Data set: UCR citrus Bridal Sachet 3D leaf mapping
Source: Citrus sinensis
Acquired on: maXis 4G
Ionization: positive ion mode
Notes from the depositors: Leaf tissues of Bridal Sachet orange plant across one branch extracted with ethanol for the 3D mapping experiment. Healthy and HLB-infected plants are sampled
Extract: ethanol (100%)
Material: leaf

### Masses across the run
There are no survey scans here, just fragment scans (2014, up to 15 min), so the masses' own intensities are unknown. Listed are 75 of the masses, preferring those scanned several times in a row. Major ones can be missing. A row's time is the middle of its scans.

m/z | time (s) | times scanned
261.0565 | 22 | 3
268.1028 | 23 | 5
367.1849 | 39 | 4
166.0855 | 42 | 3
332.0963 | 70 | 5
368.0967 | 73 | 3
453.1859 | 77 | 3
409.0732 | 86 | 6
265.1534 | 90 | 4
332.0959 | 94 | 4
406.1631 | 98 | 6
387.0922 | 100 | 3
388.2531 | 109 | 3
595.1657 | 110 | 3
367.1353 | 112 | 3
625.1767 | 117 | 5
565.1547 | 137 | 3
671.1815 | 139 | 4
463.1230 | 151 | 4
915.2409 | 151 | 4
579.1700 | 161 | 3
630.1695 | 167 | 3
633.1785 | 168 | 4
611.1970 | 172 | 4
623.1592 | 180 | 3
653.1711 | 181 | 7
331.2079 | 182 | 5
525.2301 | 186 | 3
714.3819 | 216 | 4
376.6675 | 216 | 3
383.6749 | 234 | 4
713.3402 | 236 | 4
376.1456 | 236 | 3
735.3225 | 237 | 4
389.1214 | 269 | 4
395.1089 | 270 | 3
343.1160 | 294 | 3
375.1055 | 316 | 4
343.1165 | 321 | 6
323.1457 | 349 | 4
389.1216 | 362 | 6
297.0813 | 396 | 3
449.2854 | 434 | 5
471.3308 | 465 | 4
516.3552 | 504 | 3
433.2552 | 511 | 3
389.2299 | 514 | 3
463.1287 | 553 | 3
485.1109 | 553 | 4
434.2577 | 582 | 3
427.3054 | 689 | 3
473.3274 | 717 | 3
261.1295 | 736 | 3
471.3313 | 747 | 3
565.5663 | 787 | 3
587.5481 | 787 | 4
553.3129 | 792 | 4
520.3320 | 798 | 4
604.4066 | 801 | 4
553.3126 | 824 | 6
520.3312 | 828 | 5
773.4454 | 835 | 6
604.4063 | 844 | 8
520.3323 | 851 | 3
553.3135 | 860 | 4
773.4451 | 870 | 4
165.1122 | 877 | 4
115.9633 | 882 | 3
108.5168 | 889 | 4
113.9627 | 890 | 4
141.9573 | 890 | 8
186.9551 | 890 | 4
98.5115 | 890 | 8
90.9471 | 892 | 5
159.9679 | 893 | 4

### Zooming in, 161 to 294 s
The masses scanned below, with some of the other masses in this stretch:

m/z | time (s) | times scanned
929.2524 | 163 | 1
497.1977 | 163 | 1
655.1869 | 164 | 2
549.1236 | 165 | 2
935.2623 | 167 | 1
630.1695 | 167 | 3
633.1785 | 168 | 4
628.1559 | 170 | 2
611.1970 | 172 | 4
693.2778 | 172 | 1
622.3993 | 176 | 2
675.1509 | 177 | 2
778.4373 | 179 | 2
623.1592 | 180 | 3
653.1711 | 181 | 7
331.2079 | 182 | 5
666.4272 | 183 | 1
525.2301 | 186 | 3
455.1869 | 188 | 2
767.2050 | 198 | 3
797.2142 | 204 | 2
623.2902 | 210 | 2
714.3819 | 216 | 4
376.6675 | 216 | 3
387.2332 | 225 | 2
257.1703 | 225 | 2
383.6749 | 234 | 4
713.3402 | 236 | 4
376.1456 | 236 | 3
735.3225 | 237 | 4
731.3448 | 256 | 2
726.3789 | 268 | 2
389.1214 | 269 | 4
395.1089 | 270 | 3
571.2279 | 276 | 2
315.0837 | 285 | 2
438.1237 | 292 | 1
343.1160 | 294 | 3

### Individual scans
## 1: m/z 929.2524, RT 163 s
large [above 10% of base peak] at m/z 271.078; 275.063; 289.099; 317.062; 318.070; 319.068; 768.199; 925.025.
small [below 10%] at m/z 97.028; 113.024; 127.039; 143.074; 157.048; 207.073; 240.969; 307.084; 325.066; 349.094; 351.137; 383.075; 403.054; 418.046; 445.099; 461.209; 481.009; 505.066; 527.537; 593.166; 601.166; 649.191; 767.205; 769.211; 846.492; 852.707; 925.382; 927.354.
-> Tentative composition C40H49O25+. (p = 0.65).
Annotated peaks:
- 769.211 C34H41O20+
- 649.191 C27H37O18+
- 461.209 C32H29O3+
- 383.075 C20H15O8+
- 351.137 C25H19O2+
- 307.084 C8H19O12+
- 289.099 C23H13+
- 271.078 C12H15O7+
- 157.048 C7H9O4+
- 127.039 C6H7O3+
- 113.024 C5H5O3+
- 97.028 C5H5O2+
Ranked candidates for C40H52O27 [M+H-2H2O]+:
- COc1cc(-c2oc3cc(OC4OC(CO)C(O)C(O)C4O)cc(O)c3c(=O)c2OC2OC(COC3OC(COC4OC(CO)C(O)C(O)C4O)C(O)C(O)C3O)C(O)C(O)C2O)ccc1O 10%
- COc1cc(-c2oc3cc(OC4OC(CO)C(O)C(O)C4O)cc(O)c3c(=O)c2OC2OC(COC3OC(CO)C(O)C(O)C3O)C(O)C(O)C2OC2OC(CO)C(O)C(O)C2O)ccc1O (in silico) 4%
- other 86%

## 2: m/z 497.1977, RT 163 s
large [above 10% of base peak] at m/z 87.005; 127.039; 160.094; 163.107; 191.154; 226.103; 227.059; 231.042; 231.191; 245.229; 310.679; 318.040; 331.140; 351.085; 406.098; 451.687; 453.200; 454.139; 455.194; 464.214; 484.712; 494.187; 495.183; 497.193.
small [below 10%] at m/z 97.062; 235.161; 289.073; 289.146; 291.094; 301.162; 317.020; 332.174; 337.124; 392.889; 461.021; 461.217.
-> Tentative composition C22H34NaO11+. This ion alone may not settle the call.

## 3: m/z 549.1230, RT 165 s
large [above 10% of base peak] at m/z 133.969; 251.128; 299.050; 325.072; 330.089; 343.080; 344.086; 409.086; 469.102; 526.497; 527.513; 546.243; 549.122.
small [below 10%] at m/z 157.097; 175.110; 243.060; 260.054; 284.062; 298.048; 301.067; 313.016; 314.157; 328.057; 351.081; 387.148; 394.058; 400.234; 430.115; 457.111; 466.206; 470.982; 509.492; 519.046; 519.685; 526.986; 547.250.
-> Tentative composition C25H25O14+. This scan alone may not settle the call.

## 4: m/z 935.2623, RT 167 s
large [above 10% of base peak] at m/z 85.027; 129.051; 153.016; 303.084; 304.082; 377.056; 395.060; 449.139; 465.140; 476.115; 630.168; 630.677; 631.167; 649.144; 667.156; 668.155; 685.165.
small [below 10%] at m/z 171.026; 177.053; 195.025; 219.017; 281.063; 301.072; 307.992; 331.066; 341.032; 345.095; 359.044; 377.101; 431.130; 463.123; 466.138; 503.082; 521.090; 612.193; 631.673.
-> Ion C39H51O26+, likely [M+H]+ of C39H50O26; structure open. (p = 0.73).
Annotated peaks:
- 667.156 C22H35O23+
- 521.090 C23H21O14+
- 463.123 C22H23O11+
- 395.060 C17H15O11+
- 377.101 C22H17O6+
- 359.044 C10H15O14+
- 345.095 C18H17O7+
- 341.032 C10H13O13+
- 331.066 C13H15O10+
- 303.084 C16H15O6+
- 301.072 C16H13O6+
- 281.063 C13H13O7+
- 177.053 C10H9O3+
- 85.027 C4H5O2+

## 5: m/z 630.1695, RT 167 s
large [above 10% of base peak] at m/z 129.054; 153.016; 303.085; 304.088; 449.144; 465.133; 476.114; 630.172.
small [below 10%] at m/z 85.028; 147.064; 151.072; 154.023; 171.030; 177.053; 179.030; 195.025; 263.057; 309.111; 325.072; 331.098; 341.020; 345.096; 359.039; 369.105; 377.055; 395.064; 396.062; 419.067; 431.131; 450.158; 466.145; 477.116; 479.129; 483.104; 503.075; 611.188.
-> Fragments with one fitting formula: 85.028 C4H5O2+. Ranked ion formulas (unconfirmed): C26H32NO17+ 0.15. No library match.

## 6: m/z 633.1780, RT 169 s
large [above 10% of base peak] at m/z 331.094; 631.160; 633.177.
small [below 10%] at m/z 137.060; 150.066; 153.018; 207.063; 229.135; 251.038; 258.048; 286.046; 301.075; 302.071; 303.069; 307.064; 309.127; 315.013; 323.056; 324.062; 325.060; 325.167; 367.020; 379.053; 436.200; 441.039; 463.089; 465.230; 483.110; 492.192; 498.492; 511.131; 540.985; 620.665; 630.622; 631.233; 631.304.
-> Tentative composition C28H34NaO15+.

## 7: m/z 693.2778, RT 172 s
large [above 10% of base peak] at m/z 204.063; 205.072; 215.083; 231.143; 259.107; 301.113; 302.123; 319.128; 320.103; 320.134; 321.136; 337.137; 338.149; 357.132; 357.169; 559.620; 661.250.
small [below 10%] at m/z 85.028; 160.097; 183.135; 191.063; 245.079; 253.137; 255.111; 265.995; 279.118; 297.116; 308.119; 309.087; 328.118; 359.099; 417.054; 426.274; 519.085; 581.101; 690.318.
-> Tentative composition C35H41N4O11+. This scan alone may not settle the call. (p = 0.69).
Annotated peaks:
- 661.250 C34H37N4O10+ (loss of CH4O)
- 519.085 C27H19O11+
- 417.054 C18H13N2O10+
- 338.149 C19H20N3O3+
- 328.118 C18H18NO5+
- 319.128 C16H19N2O5+
- 308.119 C21H14N3+
- 302.123 C13H20NO7+
- 259.107 C14H15N2O3+
- 255.111 C15H15N2O2+
- 253.137 C9H21N2O6+
- 245.079 C14H13O4+
- 231.143 C9H19N4O3+
- 215.083 C17H11+
- 205.072 C9H9N4O2+
- 160.097 C7H14NO3+
- 85.028 C4H5O2+

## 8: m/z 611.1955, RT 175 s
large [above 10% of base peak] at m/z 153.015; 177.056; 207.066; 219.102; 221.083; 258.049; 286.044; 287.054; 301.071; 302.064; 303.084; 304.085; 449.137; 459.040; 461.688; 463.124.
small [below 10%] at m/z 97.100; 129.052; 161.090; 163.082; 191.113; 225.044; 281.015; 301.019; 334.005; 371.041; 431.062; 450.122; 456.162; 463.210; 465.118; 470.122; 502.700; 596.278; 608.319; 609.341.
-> Tentative composition C28H35O15+. (p = 0.83). Likely class: Flavonoids.
Annotated peaks:
- 463.124 C22H23O11+
- 459.040 C17H15O15+
- 303.084 C16H15O6+
- 301.071 C16H13O6+
- 301.019 C11H9O10+
- 287.054 C15H11O6+
- 281.015 C8H9O11+
- 219.102 C13H15O3+
- 207.066 C11H11O4+
- 97.100 C7H13+

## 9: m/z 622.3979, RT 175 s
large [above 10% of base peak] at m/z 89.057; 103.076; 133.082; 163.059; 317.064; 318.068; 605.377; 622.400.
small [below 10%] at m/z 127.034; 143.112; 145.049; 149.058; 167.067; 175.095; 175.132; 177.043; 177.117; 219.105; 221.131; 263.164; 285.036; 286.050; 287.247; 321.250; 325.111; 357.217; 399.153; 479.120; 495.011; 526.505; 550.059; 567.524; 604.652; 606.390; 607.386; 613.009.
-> Tentative composition C27H60NO14+. This scan alone may not settle the call.

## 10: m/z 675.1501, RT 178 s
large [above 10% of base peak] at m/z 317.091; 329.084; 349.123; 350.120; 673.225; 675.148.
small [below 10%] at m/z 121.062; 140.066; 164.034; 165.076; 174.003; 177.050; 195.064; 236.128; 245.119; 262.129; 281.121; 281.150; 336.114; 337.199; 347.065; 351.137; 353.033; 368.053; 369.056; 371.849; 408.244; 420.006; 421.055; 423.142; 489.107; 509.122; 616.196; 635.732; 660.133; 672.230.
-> Tentative composition C29H32NaO17+. This scan alone may not settle the call. (p = 0.84).
Annotated peaks:
- 675.148 precursor
- 281.121 C11H21O8+
- 177.050 C8H10NaO3+
- 165.076 C6H13O5+
- 121.062 C6H10NaO+

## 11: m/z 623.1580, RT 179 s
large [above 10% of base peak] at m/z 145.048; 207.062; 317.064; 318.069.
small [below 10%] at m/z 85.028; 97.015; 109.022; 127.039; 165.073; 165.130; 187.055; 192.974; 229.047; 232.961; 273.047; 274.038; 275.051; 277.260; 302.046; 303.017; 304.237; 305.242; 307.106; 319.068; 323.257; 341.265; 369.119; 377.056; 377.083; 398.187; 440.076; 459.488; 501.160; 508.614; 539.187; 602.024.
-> Tentatively COc1cc(-c2oc3cc(O)cc(O)c3c(=O)c2OC2OC(COC(=O)CC(C)(O)CC(=O)O)C(O)C(O)C2O)ccc1O or a related isomer (C28H30O16, [M+H]+). (p = 0.54).
Annotated peaks:
- 317.064 C16H13O7+
- 229.047 C13H9O4+
- 207.062 C11H11O4+
- 145.048 C6H9O4+

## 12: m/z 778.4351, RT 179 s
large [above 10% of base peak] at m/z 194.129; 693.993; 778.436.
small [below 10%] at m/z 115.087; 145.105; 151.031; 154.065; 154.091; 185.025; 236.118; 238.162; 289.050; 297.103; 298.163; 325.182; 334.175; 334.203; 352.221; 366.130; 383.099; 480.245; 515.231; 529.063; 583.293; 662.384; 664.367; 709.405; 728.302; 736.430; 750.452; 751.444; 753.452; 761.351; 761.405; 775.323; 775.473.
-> Tentative composition C32H69NNaO18+. This ion alone may not settle the call. (p = 0.54).
Annotated peaks:
- 778.436 precursor
- 761.405 C32H66NaO18+ (loss of NH3)
- 736.430 C32H66NO17+
- 664.367 C28H58NO16+
- 515.231 C19H40NaO14+
- 334.203 C19H28NO4+
- 238.162 C10H24NO5+
- 154.065 C11H8N+

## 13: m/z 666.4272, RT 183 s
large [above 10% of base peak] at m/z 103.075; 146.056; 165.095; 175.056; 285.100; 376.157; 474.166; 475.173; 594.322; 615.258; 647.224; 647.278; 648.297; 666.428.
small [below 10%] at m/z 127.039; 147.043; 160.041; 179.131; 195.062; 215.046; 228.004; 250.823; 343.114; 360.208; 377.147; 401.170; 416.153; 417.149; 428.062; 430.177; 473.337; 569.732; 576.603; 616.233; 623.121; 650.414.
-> Tentative composition C29H64NO15+. This scan alone may not settle the call.

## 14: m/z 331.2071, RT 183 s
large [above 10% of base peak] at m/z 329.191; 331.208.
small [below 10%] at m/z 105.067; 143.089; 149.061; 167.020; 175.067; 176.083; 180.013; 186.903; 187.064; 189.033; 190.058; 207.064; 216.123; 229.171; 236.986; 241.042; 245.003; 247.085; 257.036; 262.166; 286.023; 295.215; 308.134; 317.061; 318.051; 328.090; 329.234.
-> Tentative composition C15H32NaO6+. This ion alone may not settle the call.

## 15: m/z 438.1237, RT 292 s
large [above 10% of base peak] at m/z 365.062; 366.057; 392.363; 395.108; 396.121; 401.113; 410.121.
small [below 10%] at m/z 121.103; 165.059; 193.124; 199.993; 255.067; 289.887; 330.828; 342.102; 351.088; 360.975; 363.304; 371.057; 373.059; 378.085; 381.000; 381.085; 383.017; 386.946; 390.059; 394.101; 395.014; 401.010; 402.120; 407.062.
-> Formula only (level 4): C20H17FN7O2P, [M+H]+.
Annotated peaks:
- 378.085 C17H13N7O2P+ (loss of C3H5F)
- 366.057 C17H10FN5O2P+ (loss of C3H8N2)
- 365.062 C18H11FN4O2P+ (loss of C2H7N3)

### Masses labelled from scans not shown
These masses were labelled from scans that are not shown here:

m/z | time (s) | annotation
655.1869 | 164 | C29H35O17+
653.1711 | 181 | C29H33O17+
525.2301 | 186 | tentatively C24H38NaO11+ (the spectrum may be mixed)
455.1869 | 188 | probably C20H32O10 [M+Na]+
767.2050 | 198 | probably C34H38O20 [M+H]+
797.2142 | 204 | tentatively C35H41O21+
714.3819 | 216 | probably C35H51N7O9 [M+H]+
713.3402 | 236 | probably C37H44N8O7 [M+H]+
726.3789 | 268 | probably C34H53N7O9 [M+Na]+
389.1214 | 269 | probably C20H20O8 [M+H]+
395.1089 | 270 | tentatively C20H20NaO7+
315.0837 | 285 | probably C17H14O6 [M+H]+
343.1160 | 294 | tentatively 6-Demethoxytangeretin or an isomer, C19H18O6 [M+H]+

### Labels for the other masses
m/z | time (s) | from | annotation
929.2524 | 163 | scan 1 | tentatively C40H49O25+
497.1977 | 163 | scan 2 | tentatively C22H34NaO11+
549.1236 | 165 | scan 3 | tentatively C25H25O14+
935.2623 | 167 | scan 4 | probably C39H50O26 [M+H]+
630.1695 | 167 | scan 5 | no label
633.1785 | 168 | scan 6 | tentatively C28H34NaO15+
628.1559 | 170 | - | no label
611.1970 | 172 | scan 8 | tentatively C28H35O15+
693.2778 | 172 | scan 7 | tentatively C35H41N4O11+
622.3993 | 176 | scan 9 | tentatively C27H60NO14+
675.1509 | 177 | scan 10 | tentatively C29H32NaO17+
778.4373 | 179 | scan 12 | tentatively C32H69NNaO18+
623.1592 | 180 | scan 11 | tentatively COc1cc(-c2oc3cc(O)cc(O)c3c(=O)c2OC2OC(COC(=O)CC(C)(O)CC(=O)O)C(O)C(O)C2O)ccc1O or an isomer, C28H30O16 [M+H]+
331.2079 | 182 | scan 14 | tentatively C15H32NaO6+
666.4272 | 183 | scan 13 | tentatively C29H64NO15+
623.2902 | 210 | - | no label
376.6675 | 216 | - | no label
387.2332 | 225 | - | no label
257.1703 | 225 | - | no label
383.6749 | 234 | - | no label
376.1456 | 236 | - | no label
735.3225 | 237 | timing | probably [M+Na]+ of the molecule that gives 713.3402 (C37H44N8O7)
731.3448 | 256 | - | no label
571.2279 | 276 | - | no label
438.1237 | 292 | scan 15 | probably C20H17FN7O2P [M+H]+

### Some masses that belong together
- At 236 s, 2 masses probably come from one molecule, C37H44N8O7: 713.3402 [M+H]+ and 735.3225 [M+Na]+.